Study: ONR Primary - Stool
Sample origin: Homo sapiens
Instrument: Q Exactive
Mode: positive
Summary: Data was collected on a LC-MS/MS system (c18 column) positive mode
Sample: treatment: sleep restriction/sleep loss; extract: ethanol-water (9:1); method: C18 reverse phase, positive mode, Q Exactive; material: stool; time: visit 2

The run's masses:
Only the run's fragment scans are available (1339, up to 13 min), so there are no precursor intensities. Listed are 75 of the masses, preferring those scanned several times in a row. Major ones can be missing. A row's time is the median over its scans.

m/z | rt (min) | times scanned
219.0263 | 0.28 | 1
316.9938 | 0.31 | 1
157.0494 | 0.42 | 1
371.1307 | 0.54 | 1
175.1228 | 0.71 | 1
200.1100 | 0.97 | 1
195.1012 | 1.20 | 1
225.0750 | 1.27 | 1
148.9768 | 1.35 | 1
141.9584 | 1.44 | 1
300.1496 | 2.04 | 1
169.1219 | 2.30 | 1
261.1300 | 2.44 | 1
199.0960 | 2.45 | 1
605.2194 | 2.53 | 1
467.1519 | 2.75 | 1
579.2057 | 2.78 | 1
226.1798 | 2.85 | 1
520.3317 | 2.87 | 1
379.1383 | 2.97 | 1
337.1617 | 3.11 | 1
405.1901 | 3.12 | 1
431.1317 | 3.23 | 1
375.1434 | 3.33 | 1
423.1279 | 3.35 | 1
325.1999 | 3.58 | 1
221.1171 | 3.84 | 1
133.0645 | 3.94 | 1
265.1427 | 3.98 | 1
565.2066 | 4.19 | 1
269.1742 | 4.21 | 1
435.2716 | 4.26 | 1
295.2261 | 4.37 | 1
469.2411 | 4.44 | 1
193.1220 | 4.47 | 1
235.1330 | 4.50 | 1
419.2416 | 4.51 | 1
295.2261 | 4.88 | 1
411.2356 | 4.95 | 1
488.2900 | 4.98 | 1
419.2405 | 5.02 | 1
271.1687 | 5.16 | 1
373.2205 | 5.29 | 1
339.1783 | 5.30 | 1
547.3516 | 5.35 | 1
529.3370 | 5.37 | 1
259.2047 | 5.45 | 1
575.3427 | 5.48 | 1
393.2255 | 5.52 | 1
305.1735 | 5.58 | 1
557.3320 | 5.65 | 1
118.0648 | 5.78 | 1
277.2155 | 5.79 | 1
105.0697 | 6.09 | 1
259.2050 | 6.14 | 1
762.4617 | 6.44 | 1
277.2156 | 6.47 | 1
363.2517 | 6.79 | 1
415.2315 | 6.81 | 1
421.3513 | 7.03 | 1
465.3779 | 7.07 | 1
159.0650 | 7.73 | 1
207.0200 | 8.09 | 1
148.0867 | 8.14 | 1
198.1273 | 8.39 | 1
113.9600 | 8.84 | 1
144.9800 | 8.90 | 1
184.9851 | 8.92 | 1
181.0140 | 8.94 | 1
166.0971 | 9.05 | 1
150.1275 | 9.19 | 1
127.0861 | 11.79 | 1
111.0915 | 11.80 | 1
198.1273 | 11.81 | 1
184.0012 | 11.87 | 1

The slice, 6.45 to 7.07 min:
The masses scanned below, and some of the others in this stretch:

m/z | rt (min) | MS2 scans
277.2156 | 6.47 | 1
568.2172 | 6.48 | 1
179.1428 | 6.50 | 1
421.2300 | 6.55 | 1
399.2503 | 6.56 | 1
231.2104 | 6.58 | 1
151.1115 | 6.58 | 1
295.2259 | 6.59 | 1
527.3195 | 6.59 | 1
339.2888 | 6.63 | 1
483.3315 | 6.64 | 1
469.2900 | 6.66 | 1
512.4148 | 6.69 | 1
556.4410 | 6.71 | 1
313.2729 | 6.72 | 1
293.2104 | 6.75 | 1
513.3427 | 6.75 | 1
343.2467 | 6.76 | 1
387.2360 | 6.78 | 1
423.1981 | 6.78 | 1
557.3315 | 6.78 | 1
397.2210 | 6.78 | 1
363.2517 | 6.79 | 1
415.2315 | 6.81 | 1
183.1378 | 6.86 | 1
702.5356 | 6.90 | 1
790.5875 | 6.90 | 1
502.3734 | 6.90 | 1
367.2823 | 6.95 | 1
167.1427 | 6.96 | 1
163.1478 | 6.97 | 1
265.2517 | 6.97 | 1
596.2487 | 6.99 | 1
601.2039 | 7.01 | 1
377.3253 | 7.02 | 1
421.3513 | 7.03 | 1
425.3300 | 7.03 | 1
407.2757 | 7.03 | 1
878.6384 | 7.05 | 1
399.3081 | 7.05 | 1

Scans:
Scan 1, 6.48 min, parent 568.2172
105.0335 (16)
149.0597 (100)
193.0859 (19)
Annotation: Likely formula C30H30O10 ([M+NH4]+, ion C30H34NO10+). (p = 0.99).
Ranked candidates for C30H30O10 [M+NH4]+:
- O=C(OCCOCCOC(=O)c1ccccc1C(=O)OCCOCCOC(=O)c1ccccc1)c1ccccc1 (in silico), p=0.19
- other, p=0.81
Assigned peaks:
- 105.0335 C7H5O+
- 149.0597 C9H9O2+
- 193.0859 C11H13O3+

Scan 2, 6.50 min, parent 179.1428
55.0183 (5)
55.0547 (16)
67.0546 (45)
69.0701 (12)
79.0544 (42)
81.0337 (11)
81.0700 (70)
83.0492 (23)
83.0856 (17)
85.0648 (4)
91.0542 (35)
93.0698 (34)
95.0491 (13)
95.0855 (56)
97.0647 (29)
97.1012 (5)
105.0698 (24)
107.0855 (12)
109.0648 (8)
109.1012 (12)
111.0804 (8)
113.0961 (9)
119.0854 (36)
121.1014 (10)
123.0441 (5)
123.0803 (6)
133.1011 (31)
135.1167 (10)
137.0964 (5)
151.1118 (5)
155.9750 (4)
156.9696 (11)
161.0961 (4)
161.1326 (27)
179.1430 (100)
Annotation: Composition C12H19O+; not identified further. (p = 0.99).
Assigned peaks:
- 55.0183 C3H3O+
- 55.0547 C4H7+
- 67.0546 C5H7+
- 69.0701 C5H9+
- 79.0544 C6H7+
- 81.0337 C5H5O+
- 81.0700 C6H9+
- 83.0492 C5H7O+
- 83.0856 C6H11+
- 85.0648 C5H9O+
- 91.0542 C7H7+
- 93.0698 C7H9+
- 95.0491 C6H7O+
- 95.0855 C7H11+
- 97.0647 C6H9O+
- 97.1012 C7H13+
- 105.0698 C8H9+
- 107.0855 C8H11+
- 109.0648 C7H9O+
- 109.1012 C8H13+
- 111.0804 C7H11O+
- 113.0961 C7H13O+
- 119.0854 C9H11+
- 121.1014 C9H13+
- 123.0803 C8H11O+
- 133.1011 C10H13+
- 135.1167 C10H15+
- 137.0964 C9H13O+
- 151.1118 C10H15O+
- 161.1326 C12H17+
- 179.1430 C12H19O+ (precursor)

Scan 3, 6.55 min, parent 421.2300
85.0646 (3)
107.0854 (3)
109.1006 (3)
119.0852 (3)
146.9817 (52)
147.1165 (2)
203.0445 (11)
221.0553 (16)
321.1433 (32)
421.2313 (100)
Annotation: Likely formula C18H39O7P ([M+Na]+, ion C18H39NaO7P+). (p = 0.98).
Ranked candidates for C18H39O7P [M+Na]+:
- Tri(butoxyethyl)phosphate, CCCCOCCOP(=O)(OCCOCCCC)OCCOCCCC, p=0.17
- other, p=0.83
Assigned peaks:
- 85.0646 C5H9O+
- 107.0854 C8H11+
- 109.1006 C8H13+
- 119.0852 C9H11+
- 146.9817 C2H5NaO4P+
- 147.1165 C11H15+
- 203.0445 C6H13NaO4P+
- 221.0553 C6H15NaO5P+
- 321.1433 C12H27NaO6P+
- 421.2313 C18H39NaO7P+ (precursor)

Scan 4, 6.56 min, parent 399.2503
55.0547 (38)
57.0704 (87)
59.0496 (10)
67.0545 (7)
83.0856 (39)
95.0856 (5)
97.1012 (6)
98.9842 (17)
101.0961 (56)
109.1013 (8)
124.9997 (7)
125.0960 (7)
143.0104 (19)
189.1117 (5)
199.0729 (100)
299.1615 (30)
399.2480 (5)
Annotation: C18H39O7P, seen as [M+H]+; assigned to Tri(butoxyethyl)phosphate, CCCCOCCOP(=O)(OCCOCCCC)OCCOCCCC. (p = 0.96).
Ranked candidates for C18H39O7P [M+H]+:
- Tri(butoxyethyl)phosphate, CCCCOCCOP(=O)(OCCOCCCC)OCCOCCCC, p=0.96
- other, p=0.04
Assigned peaks:
- 55.0547 C4H7+
- 57.0704 C4H9+ (piece *CCCC)
- 59.0496 C3H7O+
- 67.0545 C5H7+
- 83.0856 C6H11+
- 95.0856 C7H11+
- 97.1012 C7H13+
- 98.9842 H4O4P+
- 101.0961 C6H13O+ (piece *CCOCCCC)
- 109.1013 C8H13+
- 124.9997 C2H6O4P+
- 125.0960 C8H13O+
- 143.0104 C2H8O5P+
- 189.1117 C9H17O4+
- 199.0729 C6H16O5P+
- 299.1615 C12H28O6P+ (piece *OP(=O)(OCCOCCCC)OCCOCCCC)
- 399.2480 C18H40O7P+ (precursor)

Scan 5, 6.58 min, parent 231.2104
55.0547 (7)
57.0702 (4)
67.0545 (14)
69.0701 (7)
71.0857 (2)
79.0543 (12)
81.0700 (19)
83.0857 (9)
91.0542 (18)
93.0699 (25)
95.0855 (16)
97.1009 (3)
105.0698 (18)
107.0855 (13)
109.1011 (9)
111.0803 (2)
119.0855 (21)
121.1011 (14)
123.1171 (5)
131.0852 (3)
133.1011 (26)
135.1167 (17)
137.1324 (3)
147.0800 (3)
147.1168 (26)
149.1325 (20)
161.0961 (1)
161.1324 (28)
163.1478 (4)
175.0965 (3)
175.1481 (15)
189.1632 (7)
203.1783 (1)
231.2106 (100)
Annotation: Composition C17H27+; not identified further. (p = 1.00).
Assigned peaks:
- 55.0547 C4H7+
- 57.0702 C4H9+
- 67.0545 C5H7+
- 69.0701 C5H9+
- 71.0857 C5H11+
- 79.0543 C6H7+
- 81.0700 C6H9+
- 83.0857 C6H11+
- 91.0542 C7H7+
- 93.0699 C7H9+
- 95.0855 C7H11+
- 97.1009 C7H13+
- 105.0698 C8H9+
- 107.0855 C8H11+
- 109.1011 C8H13+
- 119.0855 C9H11+
- 121.1011 C9H13+
- 123.1171 C9H15+
- 131.0852 C10H11+
- 133.1011 C10H13+
- 135.1167 C10H15+
- 137.1324 C10H17+
- 147.1168 C11H15+
- 149.1325 C11H17+
- 161.1324 C12H17+
- 163.1478 C12H19+
- 175.1481 C13H19+
- 189.1632 C14H21+
- 203.1783 C15H23+
- 231.2106 C17H27+ (precursor)

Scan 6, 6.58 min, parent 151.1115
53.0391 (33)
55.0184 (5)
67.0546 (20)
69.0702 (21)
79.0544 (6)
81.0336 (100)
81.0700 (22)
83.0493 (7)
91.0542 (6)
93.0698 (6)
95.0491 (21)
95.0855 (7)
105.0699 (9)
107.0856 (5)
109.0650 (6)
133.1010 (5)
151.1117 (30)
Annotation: Composition C10H15O+; not identified further. Possibly formed in the source. (p = 1.00).
Assigned peaks:
- 53.0391 C4H5+
- 55.0184 C3H3O+
- 67.0546 C5H7+
- 69.0702 C5H9+
- 79.0544 C6H7+
- 81.0336 C5H5O+
- 81.0700 C6H9+
- 83.0493 C5H7O+
- 91.0542 C7H7+
- 93.0698 C7H9+
- 95.0491 C6H7O+
- 95.0855 C7H11+
- 105.0699 C8H9+
- 107.0856 C8H11+
- 109.0650 C7H9O+
- 133.1010 C10H13+
- 151.1117 C10H15O+ (precursor)

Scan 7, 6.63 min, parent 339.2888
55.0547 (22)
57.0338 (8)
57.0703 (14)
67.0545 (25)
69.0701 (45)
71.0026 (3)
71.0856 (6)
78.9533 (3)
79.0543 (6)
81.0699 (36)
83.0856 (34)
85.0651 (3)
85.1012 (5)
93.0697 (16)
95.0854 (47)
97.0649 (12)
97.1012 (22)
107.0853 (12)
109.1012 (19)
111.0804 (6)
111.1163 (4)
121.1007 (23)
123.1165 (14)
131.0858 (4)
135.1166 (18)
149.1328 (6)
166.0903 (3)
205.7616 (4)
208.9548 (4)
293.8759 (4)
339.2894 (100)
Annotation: Composition C21H39O3+; not identified further. (p = 1.00). Class: Glycerolipids. Possibly formed in the source.
Assigned peaks:
- 55.0547 C4H7+
- 57.0338 C3H5O+
- 57.0703 C4H9+
- 67.0545 C5H7+
- 69.0701 C5H9+
- 71.0856 C5H11+
- 79.0543 C6H7+
- 81.0699 C6H9+
- 83.0856 C6H11+
- 85.0651 C5H9O+
- 85.1012 C6H13+
- 93.0697 C7H9+
- 95.0854 C7H11+
- 97.0649 C6H9O+
- 97.1012 C7H13+
- 107.0853 C8H11+
- 109.1012 C8H13+
- 111.0804 C7H11O+
- 111.1163 C8H15+
- 121.1007 C9H13+
- 123.1165 C9H15+
- 131.0858 C10H11+
- 135.1166 C10H15+
- 149.1328 C11H17+
- 339.2894 C21H39O3+ (precursor)

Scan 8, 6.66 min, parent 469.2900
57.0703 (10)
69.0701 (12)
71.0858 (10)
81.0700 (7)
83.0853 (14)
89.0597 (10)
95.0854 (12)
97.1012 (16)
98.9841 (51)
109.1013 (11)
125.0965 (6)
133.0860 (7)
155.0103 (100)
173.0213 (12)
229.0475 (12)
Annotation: [M+H]+ of LPG O-16:1, C22H45O8P. (p = 0.90).
Assigned peaks:
- 57.0703 C4H9+
- 69.0701 C5H9+
- 71.0858 C5H11+
- 81.0700 C6H9+
- 83.0853 C6H11+
- 89.0597 C4H9O2+
- 95.0854 C7H11+
- 97.1012 C7H13+
- 98.9841 H4O4P+
- 109.1013 C8H13+
- 125.0965 C8H13O+
- 133.0860 C6H13O3+
- 155.0103 C3H8O5P+
- 173.0213 C3H10O6P+
- 229.0475 C6H14O7P+

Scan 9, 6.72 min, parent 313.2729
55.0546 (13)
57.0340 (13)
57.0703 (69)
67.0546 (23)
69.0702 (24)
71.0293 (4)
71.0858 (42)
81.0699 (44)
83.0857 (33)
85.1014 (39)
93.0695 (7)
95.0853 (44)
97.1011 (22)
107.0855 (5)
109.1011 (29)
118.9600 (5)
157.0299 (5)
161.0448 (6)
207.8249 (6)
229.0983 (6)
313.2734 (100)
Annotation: Composition C19H37O3+; not identified further. (p = 1.00). Class: Glycerolipids. Possibly formed in the source.
Assigned peaks:
- 55.0546 C4H7+
- 57.0340 C3H5O+
- 57.0703 C4H9+
- 67.0546 C5H7+
- 69.0702 C5H9+
- 71.0858 C5H11+
- 81.0699 C6H9+
- 83.0857 C6H11+
- 85.1014 C6H13+
- 93.0695 C7H9+
- 95.0853 C7H11+
- 97.1011 C7H13+
- 107.0855 C8H11+
- 109.1011 C8H13+
- 313.2734 C19H37O3+ (precursor)

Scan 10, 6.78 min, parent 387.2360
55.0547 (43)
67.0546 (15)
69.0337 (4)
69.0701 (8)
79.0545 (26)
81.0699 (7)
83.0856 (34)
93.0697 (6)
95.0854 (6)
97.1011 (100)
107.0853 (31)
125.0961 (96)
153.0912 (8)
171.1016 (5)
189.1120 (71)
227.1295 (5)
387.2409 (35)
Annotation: Composition C20H35O7+; not identified further. (p = 1.00).
Assigned peaks:
- 55.0547 C4H7+
- 67.0546 C5H7+
- 69.0337 C4H5O+
- 69.0701 C5H9+
- 79.0545 C6H7+
- 81.0699 C6H9+
- 83.0856 C6H11+
- 93.0697 C7H9+
- 95.0854 C7H11+
- 97.1011 C7H13+
- 107.0853 C8H11+
- 125.0961 C8H13O+
- 153.0912 C9H13O2+
- 171.1016 C9H15O3+
- 189.1120 C9H17O4+
- 387.2409 C20H35O7+ (precursor)

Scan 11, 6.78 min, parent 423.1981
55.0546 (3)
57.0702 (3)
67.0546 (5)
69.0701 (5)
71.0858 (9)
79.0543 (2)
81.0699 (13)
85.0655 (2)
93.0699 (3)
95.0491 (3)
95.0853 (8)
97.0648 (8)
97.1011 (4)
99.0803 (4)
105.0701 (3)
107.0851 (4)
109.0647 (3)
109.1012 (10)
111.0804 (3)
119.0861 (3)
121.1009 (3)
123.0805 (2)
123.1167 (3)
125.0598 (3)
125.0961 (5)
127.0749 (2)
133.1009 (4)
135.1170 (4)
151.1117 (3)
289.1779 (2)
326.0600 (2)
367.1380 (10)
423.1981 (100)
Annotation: Likely formula C20H32O8 ([M+Na]+, ion C20H32NaO8+). (p = 0.90). Class: Carboxylic acids and derivatives. This ion alone may not settle the call.
Assigned peaks:
- 55.0546 C4H7+
- 57.0702 C4H9+
- 67.0546 C5H7+
- 69.0701 C5H9+
- 71.0858 C5H11+
- 79.0543 C6H7+
- 81.0699 C6H9+
- 85.0655 C5H9O+
- 93.0699 C7H9+
- 95.0491 C6H7O+
- 95.0853 C7H11+
- 97.0648 C6H9O+
- 97.1011 C7H13+
- 99.0803 C6H11O+
- 105.0701 C8H9+
- 107.0851 C8H11+
- 109.0647 C7H9O+
- 109.1012 C8H13+
- 111.0804 C7H11O+
- 119.0861 C9H11+
- 121.1009 C9H13+
- 123.0805 C8H11O+
- 123.1167 C9H15+
- 125.0598 C7H9O2+
- 125.0961 C8H13O+
- 127.0749 C7H11O2+
- 133.1009 C10H13+
- 135.1170 C10H15+
- 151.1117 C10H15O+
- 289.1779 C16H26NaO3+
- 423.1981 C20H32NaO8+ (precursor)

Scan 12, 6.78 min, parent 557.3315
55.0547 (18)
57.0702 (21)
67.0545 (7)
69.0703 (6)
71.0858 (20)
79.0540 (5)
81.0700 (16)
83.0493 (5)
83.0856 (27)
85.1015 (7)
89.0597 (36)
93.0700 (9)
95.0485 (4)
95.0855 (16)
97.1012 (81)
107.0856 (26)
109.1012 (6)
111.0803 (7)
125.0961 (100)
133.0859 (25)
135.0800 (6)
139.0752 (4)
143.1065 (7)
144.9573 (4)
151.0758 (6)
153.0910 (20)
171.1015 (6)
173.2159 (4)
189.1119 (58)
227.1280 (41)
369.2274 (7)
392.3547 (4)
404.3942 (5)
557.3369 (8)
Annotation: Composition C29H49O10+; not identified further. (p = 0.91).
Assigned peaks:
- 55.0547 C4H7+
- 57.0702 C4H9+
- 67.0545 C5H7+
- 69.0703 C5H9+
- 71.0858 C5H11+
- 79.0540 C6H7+
- 81.0700 C6H9+
- 83.0493 C5H7O+
- 83.0856 C6H11+
- 85.1015 C6H13+
- 89.0597 C4H9O2+
- 93.0700 C7H9+
- 95.0485 C6H7O+
- 95.0855 C7H11+
- 97.1012 C7H13+
- 107.0856 C8H11+
- 109.1012 C8H13+
- 111.0803 C7H11O+
- 125.0961 C8H13O+
- 133.0859 C6H13O3+
- 135.0800 C9H11O+
- 139.0752 C8H11O2+
- 143.1065 C8H15O2+
- 151.0758 C9H11O2+
- 153.0910 C9H13O2+
- 171.1015 C9H15O3+
- 189.1119 C9H17O4+
- 227.1280 C12H19O4+
- 369.2274 C20H33O6+
- 557.3369 C29H49O10+ (precursor)

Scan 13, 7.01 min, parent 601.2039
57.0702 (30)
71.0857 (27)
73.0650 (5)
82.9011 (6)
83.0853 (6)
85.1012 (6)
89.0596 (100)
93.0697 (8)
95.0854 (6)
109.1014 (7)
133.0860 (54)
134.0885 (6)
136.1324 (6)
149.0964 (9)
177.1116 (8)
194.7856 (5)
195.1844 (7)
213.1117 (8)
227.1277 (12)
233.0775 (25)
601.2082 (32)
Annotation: Likely formula C32H34O10 ([M+Na]+, ion C32H34NaO10+). This ion alone may not settle the call. (p = 0.84).
Assigned peaks:
- 57.0702 C4H9+
- 71.0857 C5H11+
- 73.0650 C4H9O+
- 83.0853 C6H11+
- 85.1012 C6H13+
- 89.0596 C4H9O2+
- 93.0697 C7H9+
- 95.0854 C7H11+
- 109.1014 C8H13+
- 133.0860 C6H13O3+
- 149.0964 C10H13O+
- 177.1116 C8H17O4+
- 213.1117 C11H17O4+
- 227.1277 C12H19O4+
- 233.0775 C11H14NaO4+
- 601.2082 C32H34NaO10+ (precursor)

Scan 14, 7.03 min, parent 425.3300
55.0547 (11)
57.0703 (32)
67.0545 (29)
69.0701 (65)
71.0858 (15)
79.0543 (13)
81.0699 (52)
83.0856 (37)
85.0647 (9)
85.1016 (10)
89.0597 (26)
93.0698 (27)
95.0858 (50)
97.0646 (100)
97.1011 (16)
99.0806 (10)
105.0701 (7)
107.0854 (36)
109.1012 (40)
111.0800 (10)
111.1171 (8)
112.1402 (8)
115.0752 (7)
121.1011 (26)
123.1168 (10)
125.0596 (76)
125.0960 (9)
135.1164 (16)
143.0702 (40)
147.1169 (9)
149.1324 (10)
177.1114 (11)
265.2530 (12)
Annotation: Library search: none. Formula: undetermined. Small ions: 149.1324 C11H17+, 147.1169 C11H15+, 143.0702 C7H11O3+, 135.1164 C10H15+, 125.0960 C8H13O+, 125.0596 C7H9O2+, 123.1168 C9H15+, 121.1011 C9H13+, 115.0752 C6H11O2+, 111.1171 C8H15+, 111.0800 C7H11O+, 109.1012 C8H13+, 107.0854 C8H11+, 105.0701 C8H9+, 99.0806 C6H11O+, 97.1011 C7H13+, 97.0646 C6H9O+, 95.0858 C7H11+, 93.0698 C7H9+, 89.0597 C4H9O2+, 85.1016 C6H13+, 85.0647 C5H9O+, 83.0856 C6H11+, 81.0699 C6H9+, 79.0543 C6H7+, 71.0858 C5H11+, 69.0701 C5H9+, 67.0545 C5H7+, 57.0703 C4H9+, 55.0547 C4H7+.

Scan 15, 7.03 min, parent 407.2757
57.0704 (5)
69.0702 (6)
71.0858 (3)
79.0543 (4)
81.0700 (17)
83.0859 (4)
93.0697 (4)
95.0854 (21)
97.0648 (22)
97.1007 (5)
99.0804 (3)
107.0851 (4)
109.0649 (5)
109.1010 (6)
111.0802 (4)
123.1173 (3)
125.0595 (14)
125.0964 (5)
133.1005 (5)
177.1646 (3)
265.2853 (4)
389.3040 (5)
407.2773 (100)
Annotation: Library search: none. Ranked ion formulas (unconfirmed): C22H40NaO5+ 0.10. Small ions: 133.1005 C10H13+, 125.0964 C8H13O+, 125.0595 C7H9O2+, 123.1173 C9H15+, 111.0802 C7H11O+, 109.1010 C8H13+, 109.0649 C7H9O+, 107.0851 C8H11+, 99.0804 C6H11O+, 97.1007 C7H13+, 97.0648 C6H9O+, 95.0854 C7H11+, 93.0697 C7H9+, 83.0859 C6H11+, 81.0700 C6H9+, 79.0543 C6H7+, 71.0858 C5H11+, 69.0702 C5H9+, 57.0704 C4H9+.

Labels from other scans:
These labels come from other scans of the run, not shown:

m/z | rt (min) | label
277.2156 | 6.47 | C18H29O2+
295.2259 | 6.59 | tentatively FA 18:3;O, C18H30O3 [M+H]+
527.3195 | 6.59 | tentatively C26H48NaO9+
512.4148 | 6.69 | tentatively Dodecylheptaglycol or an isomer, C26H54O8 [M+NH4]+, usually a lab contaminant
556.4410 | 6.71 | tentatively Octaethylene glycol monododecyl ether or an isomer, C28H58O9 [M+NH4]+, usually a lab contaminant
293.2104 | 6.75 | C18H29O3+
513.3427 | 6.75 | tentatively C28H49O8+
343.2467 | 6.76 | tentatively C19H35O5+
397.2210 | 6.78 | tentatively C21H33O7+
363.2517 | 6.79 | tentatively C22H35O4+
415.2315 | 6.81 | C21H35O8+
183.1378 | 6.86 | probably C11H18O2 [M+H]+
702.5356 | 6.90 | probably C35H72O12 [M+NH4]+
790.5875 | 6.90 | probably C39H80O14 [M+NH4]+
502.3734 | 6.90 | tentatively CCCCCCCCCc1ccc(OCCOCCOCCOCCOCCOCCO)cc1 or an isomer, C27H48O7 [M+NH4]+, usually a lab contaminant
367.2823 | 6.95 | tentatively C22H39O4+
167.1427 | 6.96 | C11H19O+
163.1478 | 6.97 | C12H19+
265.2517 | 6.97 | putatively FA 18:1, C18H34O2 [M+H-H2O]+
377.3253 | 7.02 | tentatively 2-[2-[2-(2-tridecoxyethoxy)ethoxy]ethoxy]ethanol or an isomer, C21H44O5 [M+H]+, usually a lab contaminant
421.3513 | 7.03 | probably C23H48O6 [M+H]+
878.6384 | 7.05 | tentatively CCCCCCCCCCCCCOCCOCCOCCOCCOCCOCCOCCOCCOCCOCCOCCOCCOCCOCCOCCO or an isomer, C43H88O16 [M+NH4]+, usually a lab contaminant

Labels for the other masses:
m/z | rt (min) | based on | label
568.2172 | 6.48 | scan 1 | probably C30H30O10 [M+NH4]+
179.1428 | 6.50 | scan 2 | C12H19O+
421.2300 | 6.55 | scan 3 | probably C18H39O7P [M+Na]+
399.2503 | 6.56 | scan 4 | Tri(butoxyethyl)phosphate, C18H39O7P [M+H]+, usually a lab contaminant
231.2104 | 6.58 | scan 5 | C17H27+
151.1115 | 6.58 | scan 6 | C10H15O+
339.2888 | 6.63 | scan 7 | C21H39O3+
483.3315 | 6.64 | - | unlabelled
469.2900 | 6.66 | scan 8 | LPG O-16:1, C22H45O8P [M+H]+
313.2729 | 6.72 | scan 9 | C19H37O3+
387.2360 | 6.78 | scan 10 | C20H35O7+
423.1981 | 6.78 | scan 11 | probably C20H32O8 [M+Na]+
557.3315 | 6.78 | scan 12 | C29H49O10+
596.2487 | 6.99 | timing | probably [M+NH4]+ of the molecule that gives 601.2039 (C32H34O10)
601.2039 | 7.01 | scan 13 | probably C32H34O10 [M+Na]+
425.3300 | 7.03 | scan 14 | unlabelled
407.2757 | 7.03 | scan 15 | unlabelled
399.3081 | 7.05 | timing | probably [M+Na]+ of the molecule that gives 377.3253 (C21H44O5), usually a lab contaminant

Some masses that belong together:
- At 7.01 min, 2 masses probably come from one molecule, C32H34O10: 601.2039 [M+Na]+ and 596.2487 [M+NH4]+.
- At 7.02 min, 2 masses probably come from one molecule, tentatively 2-[2-[2-(2-tridecoxyethoxy)ethoxy]ethoxy]ethanol or an isomer (C21H44O5), usually a lab contaminant: 377.3253 [M+H]+ and 399.3081 [M+Na]+.